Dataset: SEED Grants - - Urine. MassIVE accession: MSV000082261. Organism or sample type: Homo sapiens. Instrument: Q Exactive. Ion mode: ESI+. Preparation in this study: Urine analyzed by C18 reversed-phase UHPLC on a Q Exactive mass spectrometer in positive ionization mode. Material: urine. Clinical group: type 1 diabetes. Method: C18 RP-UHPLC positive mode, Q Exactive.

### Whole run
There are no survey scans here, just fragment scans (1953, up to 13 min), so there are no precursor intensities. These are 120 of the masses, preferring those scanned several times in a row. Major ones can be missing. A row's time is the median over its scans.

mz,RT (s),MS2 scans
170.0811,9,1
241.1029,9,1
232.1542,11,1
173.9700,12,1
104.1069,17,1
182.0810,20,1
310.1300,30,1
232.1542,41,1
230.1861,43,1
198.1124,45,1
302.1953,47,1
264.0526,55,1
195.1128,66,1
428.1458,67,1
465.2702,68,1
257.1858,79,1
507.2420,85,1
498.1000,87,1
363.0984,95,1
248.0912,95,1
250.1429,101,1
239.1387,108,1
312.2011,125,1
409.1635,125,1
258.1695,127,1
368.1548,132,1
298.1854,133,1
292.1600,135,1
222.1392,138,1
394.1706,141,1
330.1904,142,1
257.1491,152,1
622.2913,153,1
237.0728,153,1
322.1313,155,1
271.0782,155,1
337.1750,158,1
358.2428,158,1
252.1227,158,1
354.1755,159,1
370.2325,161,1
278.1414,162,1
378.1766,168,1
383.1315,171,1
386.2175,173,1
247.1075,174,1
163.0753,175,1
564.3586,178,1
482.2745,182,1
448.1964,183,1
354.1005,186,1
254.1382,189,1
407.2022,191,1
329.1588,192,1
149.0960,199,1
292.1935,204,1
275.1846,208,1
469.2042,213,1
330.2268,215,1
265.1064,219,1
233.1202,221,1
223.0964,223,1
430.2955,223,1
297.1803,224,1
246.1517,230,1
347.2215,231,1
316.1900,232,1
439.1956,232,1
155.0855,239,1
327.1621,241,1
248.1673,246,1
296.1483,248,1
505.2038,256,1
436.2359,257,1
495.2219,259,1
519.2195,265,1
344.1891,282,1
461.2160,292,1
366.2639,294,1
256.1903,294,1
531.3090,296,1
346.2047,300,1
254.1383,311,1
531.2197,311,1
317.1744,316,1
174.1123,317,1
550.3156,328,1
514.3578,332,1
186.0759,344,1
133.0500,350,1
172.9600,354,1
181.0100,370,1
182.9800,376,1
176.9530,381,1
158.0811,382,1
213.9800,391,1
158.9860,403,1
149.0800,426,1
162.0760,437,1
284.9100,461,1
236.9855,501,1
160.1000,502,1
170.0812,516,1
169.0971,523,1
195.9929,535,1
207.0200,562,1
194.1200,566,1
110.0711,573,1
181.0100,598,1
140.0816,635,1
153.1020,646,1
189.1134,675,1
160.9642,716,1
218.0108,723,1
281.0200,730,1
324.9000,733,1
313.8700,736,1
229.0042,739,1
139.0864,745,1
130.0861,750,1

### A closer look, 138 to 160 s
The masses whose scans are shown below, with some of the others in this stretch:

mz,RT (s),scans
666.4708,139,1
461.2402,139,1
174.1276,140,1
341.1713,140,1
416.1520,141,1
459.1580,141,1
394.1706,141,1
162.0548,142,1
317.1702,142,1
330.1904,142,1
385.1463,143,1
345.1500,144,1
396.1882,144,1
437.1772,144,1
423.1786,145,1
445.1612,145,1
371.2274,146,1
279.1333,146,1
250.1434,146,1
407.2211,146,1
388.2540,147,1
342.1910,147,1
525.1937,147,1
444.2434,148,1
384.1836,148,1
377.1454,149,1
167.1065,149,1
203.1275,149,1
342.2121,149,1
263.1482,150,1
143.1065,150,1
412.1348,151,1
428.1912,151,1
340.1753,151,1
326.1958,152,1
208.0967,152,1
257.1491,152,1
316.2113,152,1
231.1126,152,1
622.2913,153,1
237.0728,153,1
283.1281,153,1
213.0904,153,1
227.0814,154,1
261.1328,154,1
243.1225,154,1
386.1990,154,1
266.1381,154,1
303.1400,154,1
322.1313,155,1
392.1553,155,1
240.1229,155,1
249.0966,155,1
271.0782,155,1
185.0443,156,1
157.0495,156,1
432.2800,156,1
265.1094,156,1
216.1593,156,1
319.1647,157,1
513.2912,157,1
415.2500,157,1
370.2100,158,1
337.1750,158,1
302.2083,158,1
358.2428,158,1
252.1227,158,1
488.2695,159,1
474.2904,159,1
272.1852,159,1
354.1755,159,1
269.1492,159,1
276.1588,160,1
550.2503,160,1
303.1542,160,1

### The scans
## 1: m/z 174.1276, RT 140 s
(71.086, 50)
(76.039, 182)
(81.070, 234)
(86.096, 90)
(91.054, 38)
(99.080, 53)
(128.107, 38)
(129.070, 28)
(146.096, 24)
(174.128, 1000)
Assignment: Ion formula C12H16N+; adduct and structure open. (p = 0.99).
Annotated peaks:
  174.128: C12H16N+ precursor
  146.096: C10H12N+ (C2H4 lost)
  129.070: C10H9+ (C2H7N lost)
  91.054: C7H7+ (C5H9N lost)
  86.096: C5H12N+ (C7H4 lost)
  81.070: C6H9+ (C6H7N lost)
  71.086: C5H11+

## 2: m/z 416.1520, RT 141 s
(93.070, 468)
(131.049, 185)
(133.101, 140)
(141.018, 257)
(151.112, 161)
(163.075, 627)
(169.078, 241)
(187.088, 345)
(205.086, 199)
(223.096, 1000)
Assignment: Ion formula C16H27NNaO10+; adduct and structure open. Another ion of the same compound would help confirm this. (p = 0.97).
Annotated peaks:
  223.096: C12H15O4+
  205.086: C12H13O3+
  163.075: C10H11O2+
  151.112: C10H15O+
  141.018: C6H5O4+
  133.101: C10H13+
  131.049: C9H7O+
  93.070: C7H9+

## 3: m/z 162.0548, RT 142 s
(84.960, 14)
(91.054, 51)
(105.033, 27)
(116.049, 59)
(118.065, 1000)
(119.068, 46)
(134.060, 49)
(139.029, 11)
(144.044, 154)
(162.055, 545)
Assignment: [M+H]+, C9H7NO2, O=C(O)c1c[nH]c2ccccc12, Indole-3-carboxylic acid [level 2] Isomers are not excluded. Compound class: Organoheterocyclic compounds > Indoles and derivatives.
Annotated peaks:
  162.055: C9H8NO2+ precursor
  144.044: C9H6NO+ (H2O lost)
  134.060: C8H8NO+ (CO lost)
  118.065: C8H8N+ (CO2 lost)
  116.049: C8H6N+ (CH2O2 lost)
  91.054: C7H7+ (C2HNO2 lost)

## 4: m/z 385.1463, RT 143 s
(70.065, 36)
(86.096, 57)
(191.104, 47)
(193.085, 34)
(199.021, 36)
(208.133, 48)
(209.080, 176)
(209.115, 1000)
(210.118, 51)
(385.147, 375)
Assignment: Likely formula C16H26O9 ([M+Na]+, ion C16H26NaO9+). (p = 0.90).
Annotated peaks:
  385.147: C16H26NaO9+ precursor
  209.115: C10H18NaO3+
  209.080: C11H13O4+
  191.104: C10H16NaO2+

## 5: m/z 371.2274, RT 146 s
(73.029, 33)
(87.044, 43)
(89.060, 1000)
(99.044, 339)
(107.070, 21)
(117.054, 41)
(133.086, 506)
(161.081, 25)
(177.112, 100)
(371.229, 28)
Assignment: Ion formula C16H35O9+; adduct and structure open. (p = 0.99). Class: Organooxygen compounds.
Annotated peaks:
  371.229: C16H35O9+ precursor
  177.112: C8H17O4+
  133.086: C6H13O3+
  117.054: C5H9O3+
  99.044: C5H7O2+
  89.060: C4H9O2+
  87.044: C4H7O2+

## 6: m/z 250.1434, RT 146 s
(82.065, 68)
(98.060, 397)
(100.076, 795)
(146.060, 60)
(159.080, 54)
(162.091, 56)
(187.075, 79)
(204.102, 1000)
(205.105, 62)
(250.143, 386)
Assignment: Ion formula C14H20NO3+; adduct and structure open. (p = 0.94).
Annotated peaks:
  250.143: C14H20NO3+ precursor
  204.102: C12H14NO2+ (C2H6O lost)
  187.075: C12H11O2+
  162.091: C10H12NO+ (C4H8O2 lost)
  159.080: C11H11O+ (C3H9NO2 lost)
  146.060: C9H8NO+
  100.076: C5H10NO+
  98.060: C5H8NO+
  82.065: C5H8N+

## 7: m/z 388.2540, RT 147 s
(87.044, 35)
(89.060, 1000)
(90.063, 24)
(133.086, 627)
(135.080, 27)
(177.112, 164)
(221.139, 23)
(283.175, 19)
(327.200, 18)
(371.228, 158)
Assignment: [M+NH4]+ of C16H34O9: Octaethylene glycol, OCCOCCOCCOCCOCCOCCOCCOCCO. (p = 0.90). Class: Organooxygen compounds.
Annotated peaks:
  371.228: C16H35O9+ (NH3 lost)
  177.112: C8H17O4+ (piece *CCOCCOCCOCCO)
  133.086: C6H13O3+ (piece *CCOCCOCCO)
  89.060: C4H9O2+ (piece *CCOCCO)
Possible structures for C16H34O9 [M+NH4]+ (probability):
  90% Octaethylene glycol, OCCOCCOCCOCCOCCOCCOCCOCCO
  10% not listed

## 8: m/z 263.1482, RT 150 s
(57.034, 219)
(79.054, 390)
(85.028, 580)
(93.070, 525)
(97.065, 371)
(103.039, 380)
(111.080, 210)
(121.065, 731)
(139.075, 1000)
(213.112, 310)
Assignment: Likely formula C12H22O6 ([M+H]+, ion C12H23O6+). (p = 0.95).
Annotated peaks:
  213.112: C11H17O4+
  139.075: C8H11O2+
  121.065: C8H9O+
  111.080: C7H11O+
  103.039: C4H7O3+
  97.065: C6H9O+
  93.070: C7H9+
  85.028: C4H5O2+
  79.054: C6H7+
  57.034: C3H5O+

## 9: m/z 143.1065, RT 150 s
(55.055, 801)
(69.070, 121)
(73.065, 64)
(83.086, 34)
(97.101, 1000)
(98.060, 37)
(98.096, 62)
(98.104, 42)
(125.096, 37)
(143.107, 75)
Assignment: Likely formula C8H14O2 ([M+H]+, ion C8H15O2+). (p = 0.90).
Annotated peaks:
  143.107: C8H15O2+ precursor
  97.101: C7H13+ (CH2O2 lost)
  73.065: C4H9O+ (C4H6O lost)
  69.070: C5H9+ (C3H6O2 lost)
  55.055: C4H7+ (C4H8O2 lost)
Possible structures for C8H14O2 [M+H]+ (probability):
  13% CCCC1CCCC(=O)O1
  13% gamma-Octanolactone, CCCCC1CCC(=O)O1
  3% 6,6-dimethyloxepan-2-one, CC1(C)CCCC(=O)OC1
  71% not listed

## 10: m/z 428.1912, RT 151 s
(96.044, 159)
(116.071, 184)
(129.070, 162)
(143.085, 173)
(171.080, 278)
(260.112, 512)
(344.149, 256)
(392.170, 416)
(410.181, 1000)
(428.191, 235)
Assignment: Best ion formula, uncertain: C20H30NO9+. (p = 0.79).
Annotated peaks:
  428.191: C20H30NO9+ precursor
  410.181: C20H28NO8+ (H2O lost)
  392.170: C20H26NO7+ (2 H2O lost)
  344.149: C19H22NO5+
  260.112: C11H18NO6+
  171.080: C12H11O+
  143.085: C11H11+
  129.070: C10H9+
  116.071: C5H10NO2+
  96.044: C5H6NO+

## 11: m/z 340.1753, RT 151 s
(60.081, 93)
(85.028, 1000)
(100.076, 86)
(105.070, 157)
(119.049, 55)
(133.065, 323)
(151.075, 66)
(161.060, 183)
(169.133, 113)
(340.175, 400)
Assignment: Ion formula C17H26NO6+; adduct and structure open. (p = 1.00). Class: Fatty Acyls.
Annotated peaks:
  340.175: C17H26NO6+ precursor
  161.060: C10H9O2+
  151.075: C9H11O2+
  133.065: C9H9O+
  119.049: C8H7O+
  105.070: C8H9+
  100.076: C5H10NO+
  85.028: C4H5O2+
  60.081: C3H10N+

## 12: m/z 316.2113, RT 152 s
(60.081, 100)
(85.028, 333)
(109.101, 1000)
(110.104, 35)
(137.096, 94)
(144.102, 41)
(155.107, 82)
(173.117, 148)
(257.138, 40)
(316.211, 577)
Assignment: Ion formula C16H30NO5+; adduct and structure open. (p = 1.00). Class: Fatty Acyls.
Annotated peaks:
  316.211: C16H30NO5+ precursor
  257.138: C13H21O5+ (C3H9N lost)
  173.117: C9H17O3+
  155.107: C9H15O2+
  144.102: C7H14NO2+
  137.096: C9H13O+
  109.101: C8H13+
  85.028: C4H5O2+
  60.081: C3H10N+

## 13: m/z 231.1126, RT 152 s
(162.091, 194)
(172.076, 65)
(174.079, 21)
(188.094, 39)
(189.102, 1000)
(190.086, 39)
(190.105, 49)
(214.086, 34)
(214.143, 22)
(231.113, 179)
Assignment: Likely formula C13H14N2O2 ([M+H]+, ion C13H15N2O2+). (p = 0.71).
Annotated peaks:
  231.113: C13H15N2O2+ precursor
  189.102: C11H13N2O+ (C2H2O lost)
  172.076: C11H10NO+ (C2H5NO lost)
  162.091: C10H12NO+ (C3H3NO lost)
Possible structures for C13H14N2O2 [M+H]+ (probability):
  9% COc1ccc2[nH]c3c(c2c1)CCN3C(C)=O
  4% 1-(7-methoxy-2-methyl-1,3-benzodiazepin-3-yl)ethanone, COc1ccc2c(c1)C=CN(C(C)=O)C(C)=N2
  87% not listed

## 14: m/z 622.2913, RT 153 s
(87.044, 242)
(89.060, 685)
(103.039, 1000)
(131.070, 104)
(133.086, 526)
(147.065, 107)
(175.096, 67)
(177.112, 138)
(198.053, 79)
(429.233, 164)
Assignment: Likely formula C24H44O17 ([M+NH4]+, ion C24H48NO17+). (p = 0.97). Class: Organooxygen compounds.
Annotated peaks:
  429.233: C18H37O11+
  177.112: C8H17O4+
  175.096: C8H15O4+
  147.065: C6H11O4+
  133.086: C6H13O3+
  131.070: C6H11O3+
  103.039: C4H7O3+
  89.060: C4H9O2+
  87.044: C4H7O2+
Possible structures for C24H44O17 [M+NH4]+ (probability):
  14% O=C(COCCOCCOCCOCCOCCOCCOCCOCCO)OC1OC(C(=O)O)C(O)C(O)C1O (in silico)
  86% not listed

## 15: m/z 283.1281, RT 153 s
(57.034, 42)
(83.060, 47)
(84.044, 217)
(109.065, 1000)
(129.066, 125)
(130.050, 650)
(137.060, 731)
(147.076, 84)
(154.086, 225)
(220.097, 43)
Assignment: Level 3: related to the [M+H]+ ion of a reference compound, CC=CC=CC(=O)NC(CCC(N)=O)C(=O)O, with +C2H2O (+42.0106 Da). Ion C13H19N2O5+, neutral C13H18N2O5. The scaffold is a hypothesis.
Annotated peaks:
  154.086: C8H12NO2+
  147.076: C5H11N2O3+
  137.060: C8H9O2+
  130.050: C5H8NO3+
  129.066: C5H9N2O2+
  109.065: C7H9O+
  84.044: C4H6NO+
  83.060: C4H7N2+
  57.034: C3H5O+

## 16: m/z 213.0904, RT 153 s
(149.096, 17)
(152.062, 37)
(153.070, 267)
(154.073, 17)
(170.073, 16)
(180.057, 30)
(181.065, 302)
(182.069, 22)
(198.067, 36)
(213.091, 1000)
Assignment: Ion formula C14H13O2+; adduct and structure open. (p = 1.00).
Annotated peaks:
  213.091: C14H13O2+ precursor
  198.067: C13H10O2+•
  181.065: C13H9O+ (CH4O lost)
  153.070: C12H9+ (C2H4O2 lost)
  152.062: C12H8+•

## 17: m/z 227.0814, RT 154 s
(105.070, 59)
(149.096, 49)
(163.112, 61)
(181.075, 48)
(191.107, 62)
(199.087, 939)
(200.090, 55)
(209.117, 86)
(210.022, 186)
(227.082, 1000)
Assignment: Likely formula C13H10N2O2 ([M+H]+, ion C13H11N2O2+). (p = 0.77).
Annotated peaks:
  227.082: C13H11N2O2+ precursor
  199.087: C12H11N2O+ (CO lost)
  181.075: C12H9N2+ (CH2O2 lost)

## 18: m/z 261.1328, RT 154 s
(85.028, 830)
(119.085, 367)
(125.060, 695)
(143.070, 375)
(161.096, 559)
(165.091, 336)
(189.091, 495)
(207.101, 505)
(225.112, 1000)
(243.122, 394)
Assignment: Likely formula C12H20O6 ([M+H]+, ion C12H21O6+). (p = 0.98).
Annotated peaks:
  243.122: C12H19O5+ (H2O lost)
  225.112: C12H17O4+ (2 H2O lost)
  207.101: C12H15O3+ (3 H2O lost)
  189.091: C12H13O2+
  165.091: C10H13O2+
  161.096: C11H13O+
  143.070: C7H11O3+
  125.060: C7H9O2+
  119.085: C9H11+
  85.028: C4H5O2+

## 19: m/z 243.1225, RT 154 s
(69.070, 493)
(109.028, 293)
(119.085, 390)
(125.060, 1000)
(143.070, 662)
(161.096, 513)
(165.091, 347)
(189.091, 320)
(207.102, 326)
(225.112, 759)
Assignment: Elutes with scan 18, and the two masses fit one molecule, C12H20O6, as [M+H]+ there and [M+H-H2O]+ here. So this ion is probably C12H19O5+.
Annotated peaks:
  225.112: C12H17O4+ (H2O lost)
  207.102: C12H15O3+ (2 H2O lost)
  189.091: C12H13O2+ (3 H2O lost)
  165.091: C10H13O2+ (C2H6O3 lost)
  161.096: C11H13O+
  143.070: C7H11O3+
  125.060: C7H9O2+
  119.085: C9H11+
  109.028: C6H5O2+
  69.070: C5H9+

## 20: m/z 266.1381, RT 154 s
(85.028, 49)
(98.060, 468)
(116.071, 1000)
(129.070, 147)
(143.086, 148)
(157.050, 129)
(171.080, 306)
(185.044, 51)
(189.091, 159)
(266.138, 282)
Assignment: Ion formula C14H20NO4+; adduct and structure open. (p = 0.99).
Annotated peaks:
  266.138: C14H20NO4+ precursor
  189.091: C12H13O2+ (C2H7NO2 lost)
  171.080: C12H11O+
  157.050: C7H9O4+
  143.086: C11H11+
  129.070: C10H9+
  116.071: C5H10NO2+
  98.060: C5H8NO+
  85.028: C4H5O2+

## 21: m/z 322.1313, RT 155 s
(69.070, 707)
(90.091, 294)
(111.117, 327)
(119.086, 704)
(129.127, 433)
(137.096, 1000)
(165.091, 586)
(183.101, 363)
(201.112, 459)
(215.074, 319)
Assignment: Likely formula C13H23NO6S ([M+H]+, ion C13H24NO6S+). (p = 0.95).
Annotated peaks:
  215.074: C10H15O3S+
  201.112: C10H17O4+
  183.101: C10H15O3+
  165.091: C10H13O2+
  137.096: C9H13O+
  129.127: C8H17O+
  119.086: C9H11+
  111.117: C8H15+
  90.091: C4H12NO+
  69.070: C5H9+
Possible structures for C13H23NO6S [M+H]+ (probability):
  11% NC(CSC(CCCCCCC(=O)O)CC(=O)O)C(=O)O (in silico)
  89% not listed

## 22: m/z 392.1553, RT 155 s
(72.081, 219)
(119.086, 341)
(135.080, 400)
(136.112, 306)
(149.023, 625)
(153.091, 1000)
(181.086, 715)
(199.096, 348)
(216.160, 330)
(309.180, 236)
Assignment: Ion formula C16H26NO10+; adduct and structure open. (p = 1.00).
Annotated peaks:
  216.160: C11H22NO3+
  199.096: C10H15O4+
  181.086: C10H13O3+
  153.091: C9H13O2+
  149.023: C8H5O3+
  135.080: C9H11O+
  119.086: C9H11+

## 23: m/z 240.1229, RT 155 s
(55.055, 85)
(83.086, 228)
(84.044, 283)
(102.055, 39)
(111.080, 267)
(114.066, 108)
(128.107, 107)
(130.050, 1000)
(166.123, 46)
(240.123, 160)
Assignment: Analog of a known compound (CCCCC=CC(=O)NC(CCC(N)=O)C(=O)O); mass difference -17.0265, -H3N. Ion formula C12H18NO4+. Suggests ammonia lost, in the source or from an ammonium adduct. Treat the relationship as a lead only.
Annotated peaks:
  240.123: C12H18NO4+ precursor
  166.123: C10H16NO+ (C2H2O3 lost)
  130.050: C5H8NO3+
  128.107: C7H14NO+
  111.080: C7H11O+
  102.055: C4H8NO2+
  84.044: C4H6NO+
  83.086: C6H11+
  55.055: C4H7+

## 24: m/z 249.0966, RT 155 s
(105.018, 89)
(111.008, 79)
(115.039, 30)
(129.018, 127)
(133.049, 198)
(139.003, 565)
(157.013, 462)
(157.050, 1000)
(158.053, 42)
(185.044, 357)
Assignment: Likely formula C10H16O7 ([M+H]+, ion C10H17O7+). (p = 1.00). Class: Carboxylic acids and derivatives.
Annotated peaks:
  185.044: C8H9O5+
  157.050: C7H9O4+ (C3H8O3 lost)
  133.049: C5H9O4+
  129.018: C5H5O4+
  111.008: C5H3O3+
  105.018: C3H5O4+

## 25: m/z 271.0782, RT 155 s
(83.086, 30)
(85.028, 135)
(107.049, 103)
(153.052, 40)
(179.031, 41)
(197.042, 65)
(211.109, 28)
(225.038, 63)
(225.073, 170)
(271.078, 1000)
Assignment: Comes out with scan 24, and together they fit one molecule, C10H16O7, as [M+H]+ there and [M+Na]+ here. So this ion is probably C10H16NaO7+.
Annotated peaks:
  271.078: C10H16NaO7+ precursor
  225.073: C9H14NaO5+ (CH2O2 lost)
  197.042: C7H10NaO5+ (C3H6O2 lost)
  179.031: C7H8NaO4+ (C3H8O3 lost)
  153.052: C6H10NaO3+
  107.049: C7H7O+
  85.028: C4H5O2+
  83.086: C6H11+
Possible structures for C10H16O7 [M+Na]+ (probability):
  26% CCOC(=O)CC(O)(CC(=O)OCC)C(=O)O
  12% 5-ethoxy-3-ethoxycarbonyl-3-hydroxy-5-oxopentanoic acid, CCOC(=O)CC(O)(CC(=O)O)C(=O)OCC
  62% not listed

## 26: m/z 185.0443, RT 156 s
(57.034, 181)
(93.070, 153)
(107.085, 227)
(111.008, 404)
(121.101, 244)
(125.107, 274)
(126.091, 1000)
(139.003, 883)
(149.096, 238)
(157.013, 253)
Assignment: Likely formula C8H8O5 ([M+H]+, ion C8H9O5+).

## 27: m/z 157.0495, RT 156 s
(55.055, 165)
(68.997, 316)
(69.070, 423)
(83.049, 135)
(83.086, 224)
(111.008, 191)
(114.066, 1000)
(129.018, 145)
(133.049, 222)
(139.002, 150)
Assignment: Ion formula C7H9O4+; adduct and structure open. Possibly formed in the source. Some main peaks are unassigned, so the spectrum may be mixed.

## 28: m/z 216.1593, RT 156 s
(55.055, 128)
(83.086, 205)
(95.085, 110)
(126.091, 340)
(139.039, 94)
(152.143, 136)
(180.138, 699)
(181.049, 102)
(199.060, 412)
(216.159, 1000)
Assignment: Ion formula C11H22NO3+; adduct and structure open. (p = 1.00).
Annotated peaks:
  216.159: C11H22NO3+ precursor
  180.138: C11H18NO+ (2 H2O lost)
  152.143: C10H18N+ (CH2O2 + H2O lost)
  126.091: C7H12NO+ (C4H10O2 lost)
  95.085: C7H11+
  83.086: C6H11+
  55.055: C4H7+

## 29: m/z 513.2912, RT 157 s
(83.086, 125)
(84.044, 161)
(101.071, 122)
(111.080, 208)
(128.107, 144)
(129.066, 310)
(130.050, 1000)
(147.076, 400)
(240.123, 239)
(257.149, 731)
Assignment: Best ion formula, uncertain: C24H41N4O8+. (p = 0.89).
Annotated peaks:
  257.149: C12H21N2O4+
  240.123: C12H18NO4+
  147.076: C5H11N2O3+
  130.050: C5H8NO3+
  129.066: C5H9N2O2+
  128.107: C7H14NO+
  111.080: C7H11O+
  101.071: C4H9N2O+
  84.044: C4H6NO+
  83.086: C6H11+

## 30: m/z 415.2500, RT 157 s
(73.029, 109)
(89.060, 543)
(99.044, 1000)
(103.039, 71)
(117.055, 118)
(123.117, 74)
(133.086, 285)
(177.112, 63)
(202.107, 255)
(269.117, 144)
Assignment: Small ions: 133.086 C6H13O3+, 123.117 C9H15+, 117.055 C5H9O3+, 103.039 C4H7O3+, 99.044 C5H7O2+, 89.060 C4H9O2+, 73.029 C3H5O2+.

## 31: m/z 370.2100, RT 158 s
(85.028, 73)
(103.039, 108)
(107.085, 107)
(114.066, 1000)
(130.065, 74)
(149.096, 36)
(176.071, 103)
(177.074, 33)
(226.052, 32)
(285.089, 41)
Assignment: Small ions: 130.065 C9H8N+, 114.066 C4H8N3O+, 107.085 C8H11+, 103.039 C4H7O3+, 85.028 C4H5O2+.

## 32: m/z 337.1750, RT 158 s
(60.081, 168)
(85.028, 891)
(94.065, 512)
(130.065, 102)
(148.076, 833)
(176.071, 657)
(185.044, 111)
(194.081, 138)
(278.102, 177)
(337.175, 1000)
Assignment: Likely formula C17H24N2O5 ([M+H]+, ion C17H25N2O5+). (p = 0.90).
Annotated peaks:
  337.175: C17H25N2O5+ precursor
  278.102: C14H16NO5+ (C3H9N lost)
  194.081: C10H12NO3+
  185.044: C8H9O5+
  176.071: C10H10NO2+
  148.076: C9H10NO+
  130.065: C9H8N+
  94.065: C6H8N+
  85.028: C4H5O2+
  60.081: C3H10N+
Possible structures for C17H24N2O5 [M+H]+ (probability):
  22% C[N+](C)(C)CC(CC(=O)[O-])OC(=O)CCC(=O)Nc1ccccc1 (in silico)
  78% not listed

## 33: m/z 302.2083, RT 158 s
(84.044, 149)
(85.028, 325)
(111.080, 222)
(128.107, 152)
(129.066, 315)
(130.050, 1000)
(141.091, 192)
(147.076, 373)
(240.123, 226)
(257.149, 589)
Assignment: Best ion formula, uncertain: C14H28N3O4+. This spectrum alone may not be enough to confirm it. (p = 0.53).
Annotated peaks:
  257.149: C12H21N2O4+ (C2H7N lost)
  147.076: C5H11N2O3+
  141.091: C8H13O2+
  130.050: C5H8NO3+
  129.066: C5H9N2O2+
  128.107: C7H14NO+
  111.080: C7H11O+
  85.028: C4H5O2+
  84.044: C4H6NO+

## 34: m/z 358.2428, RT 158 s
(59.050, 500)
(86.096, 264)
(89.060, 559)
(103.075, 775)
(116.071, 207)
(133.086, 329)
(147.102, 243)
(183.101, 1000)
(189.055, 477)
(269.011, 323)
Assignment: Best ion formula, uncertain: C15H36NO8+. (p = 0.58).
Annotated peaks:
  183.101: C10H15O3+
  147.102: C7H15O3+
  133.086: C6H13O3+
  103.075: C5H11O2+
  89.060: C4H9O2+
  59.050: C3H7O+

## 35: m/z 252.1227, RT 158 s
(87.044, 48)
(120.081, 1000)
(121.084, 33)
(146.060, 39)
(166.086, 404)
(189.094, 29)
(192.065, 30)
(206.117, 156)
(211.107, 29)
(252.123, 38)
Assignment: Likely formula C13H17NO4 ([M+H]+, ion C13H18NO4+). (p = 0.99). Class: Carboxylic acids and derivatives.
Annotated peaks:
  252.123: C13H18NO4+ precursor
  206.117: C12H16NO2+ (CH2O2 lost)
  166.086: C9H12NO2+ (C4H6O2 lost)
  120.081: C8H10N+
  87.044: C4H7O2+

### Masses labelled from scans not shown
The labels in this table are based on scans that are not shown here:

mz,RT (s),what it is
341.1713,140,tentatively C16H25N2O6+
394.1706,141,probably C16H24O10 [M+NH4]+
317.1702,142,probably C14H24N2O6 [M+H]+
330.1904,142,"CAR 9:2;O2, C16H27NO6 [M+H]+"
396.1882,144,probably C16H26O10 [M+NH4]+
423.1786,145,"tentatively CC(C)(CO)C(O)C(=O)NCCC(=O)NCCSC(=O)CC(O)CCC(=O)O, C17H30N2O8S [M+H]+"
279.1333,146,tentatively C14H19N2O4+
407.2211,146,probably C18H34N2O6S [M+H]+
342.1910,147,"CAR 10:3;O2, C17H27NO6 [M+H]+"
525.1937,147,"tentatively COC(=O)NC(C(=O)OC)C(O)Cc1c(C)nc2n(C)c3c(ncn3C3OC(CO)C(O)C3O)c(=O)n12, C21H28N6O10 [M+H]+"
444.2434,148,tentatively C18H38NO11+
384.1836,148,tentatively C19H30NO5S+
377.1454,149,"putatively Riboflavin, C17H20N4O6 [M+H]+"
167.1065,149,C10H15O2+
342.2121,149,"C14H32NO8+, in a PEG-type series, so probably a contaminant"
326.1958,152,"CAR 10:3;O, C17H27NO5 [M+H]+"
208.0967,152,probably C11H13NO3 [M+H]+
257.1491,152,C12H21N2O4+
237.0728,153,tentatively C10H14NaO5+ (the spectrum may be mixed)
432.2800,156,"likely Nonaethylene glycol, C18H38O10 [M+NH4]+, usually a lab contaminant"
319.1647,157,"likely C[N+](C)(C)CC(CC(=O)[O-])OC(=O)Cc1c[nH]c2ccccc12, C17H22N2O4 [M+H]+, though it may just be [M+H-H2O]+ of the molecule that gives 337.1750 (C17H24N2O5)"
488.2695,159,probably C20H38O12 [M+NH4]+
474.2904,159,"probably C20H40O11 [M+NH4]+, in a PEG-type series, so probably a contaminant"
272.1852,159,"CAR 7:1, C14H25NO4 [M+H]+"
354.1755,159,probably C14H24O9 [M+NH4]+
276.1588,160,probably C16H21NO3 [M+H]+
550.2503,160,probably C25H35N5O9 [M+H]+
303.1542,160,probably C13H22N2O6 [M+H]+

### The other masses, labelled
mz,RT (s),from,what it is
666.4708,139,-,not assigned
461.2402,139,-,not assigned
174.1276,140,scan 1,C12H16N+
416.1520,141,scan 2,probably C16H27NNaO10+
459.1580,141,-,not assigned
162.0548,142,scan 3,"putatively Indole-3-carboxylic acid, C9H7NO2 [M+H]+"
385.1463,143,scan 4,probably C16H26O9 [M+Na]+
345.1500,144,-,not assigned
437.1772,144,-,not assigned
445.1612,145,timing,probably [M+Na]+ of the molecule that gives 423.1786 (C17H30N2O8S)
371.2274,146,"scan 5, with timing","probably [M+H]+ of the molecule that gives 388.2540 (Octaethylene glycol), usually a lab contaminant"
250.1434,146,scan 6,C14H20NO3+
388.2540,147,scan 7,"Octaethylene glycol, C16H34O9 [M+NH4]+, usually a lab contaminant"
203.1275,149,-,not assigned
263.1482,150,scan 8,probably C12H22O6 [M+H]+
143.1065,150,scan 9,probably C8H14O2 [M+H]+
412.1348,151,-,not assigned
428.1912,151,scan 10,tentatively C20H30NO9+
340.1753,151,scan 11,C17H26NO6+
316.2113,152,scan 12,C16H30NO5+
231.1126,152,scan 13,probably C13H14N2O2 [M+H]+
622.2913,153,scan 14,probably C24H44O17 [M+NH4]+
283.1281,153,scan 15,probably C13H18N2O5 [M+H]+
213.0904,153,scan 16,C14H13O2+
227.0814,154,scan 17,probably C13H10N2O2 [M+H]+
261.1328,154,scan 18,probably C12H20O6 [M+H]+
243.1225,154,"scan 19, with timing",probably [M+H-H2O]+ of the molecule that gives 261.1328 (C12H20O6)
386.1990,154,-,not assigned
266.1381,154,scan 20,C14H20NO4+
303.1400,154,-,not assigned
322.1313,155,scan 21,probably C13H23NO6S [M+H]+
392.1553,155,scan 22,C16H26NO10+
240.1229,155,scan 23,C12H18NO4+
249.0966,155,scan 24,probably C10H16O7 [M+H]+
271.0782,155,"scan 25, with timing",probably [M+Na]+ of the molecule that gives 249.0966 (C10H16O7)
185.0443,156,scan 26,probably C8H8O5 [M+H]+
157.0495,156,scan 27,probably C7H9O4+ (the spectrum may be mixed)
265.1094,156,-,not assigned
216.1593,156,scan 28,C11H22NO3+
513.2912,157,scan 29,tentatively C24H41N4O8+
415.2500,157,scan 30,not assigned
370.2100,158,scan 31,not assigned
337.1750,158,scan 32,probably C17H24N2O5 [M+H]+
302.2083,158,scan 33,tentatively C14H28N3O4+
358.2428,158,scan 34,tentatively C15H36NO8+
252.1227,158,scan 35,probably C13H17NO4 [M+H]+
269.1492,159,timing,probably [M+NH4]+ of the molecule that gives 252.1227 (C13H17NO4)

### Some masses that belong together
- At 145 s, 2 masses probably come from one molecule, tentatively CC(C)(CO)C(O)C(=O)NCCC(=O)NCCSC(=O)CC(O)CCC(=O)O (C17H30N2O8S): 423.1786 [M+H]+ and 445.1612 [M+Na]+.
- At 147 s, 2 masses probably come from one molecule, Octaethylene glycol (C16H34O9), usually a lab contaminant: 388.2540 [M+NH4]+ and 371.2274 [M+H]+.
- At 154 s, 2 masses probably come from one molecule, C12H20O6: 261.1328 [M+H]+ and 243.1225 [M+H-H2O]+.
- At 155 s, 2 masses probably come from one molecule, C10H16O7: 249.0966 [M+H]+ and 271.0782 [M+Na]+.
- At 158 s, 2 masses probably come from one molecule, C13H17NO4: 252.1227 [M+H]+ and 269.1492 [M+NH4]+.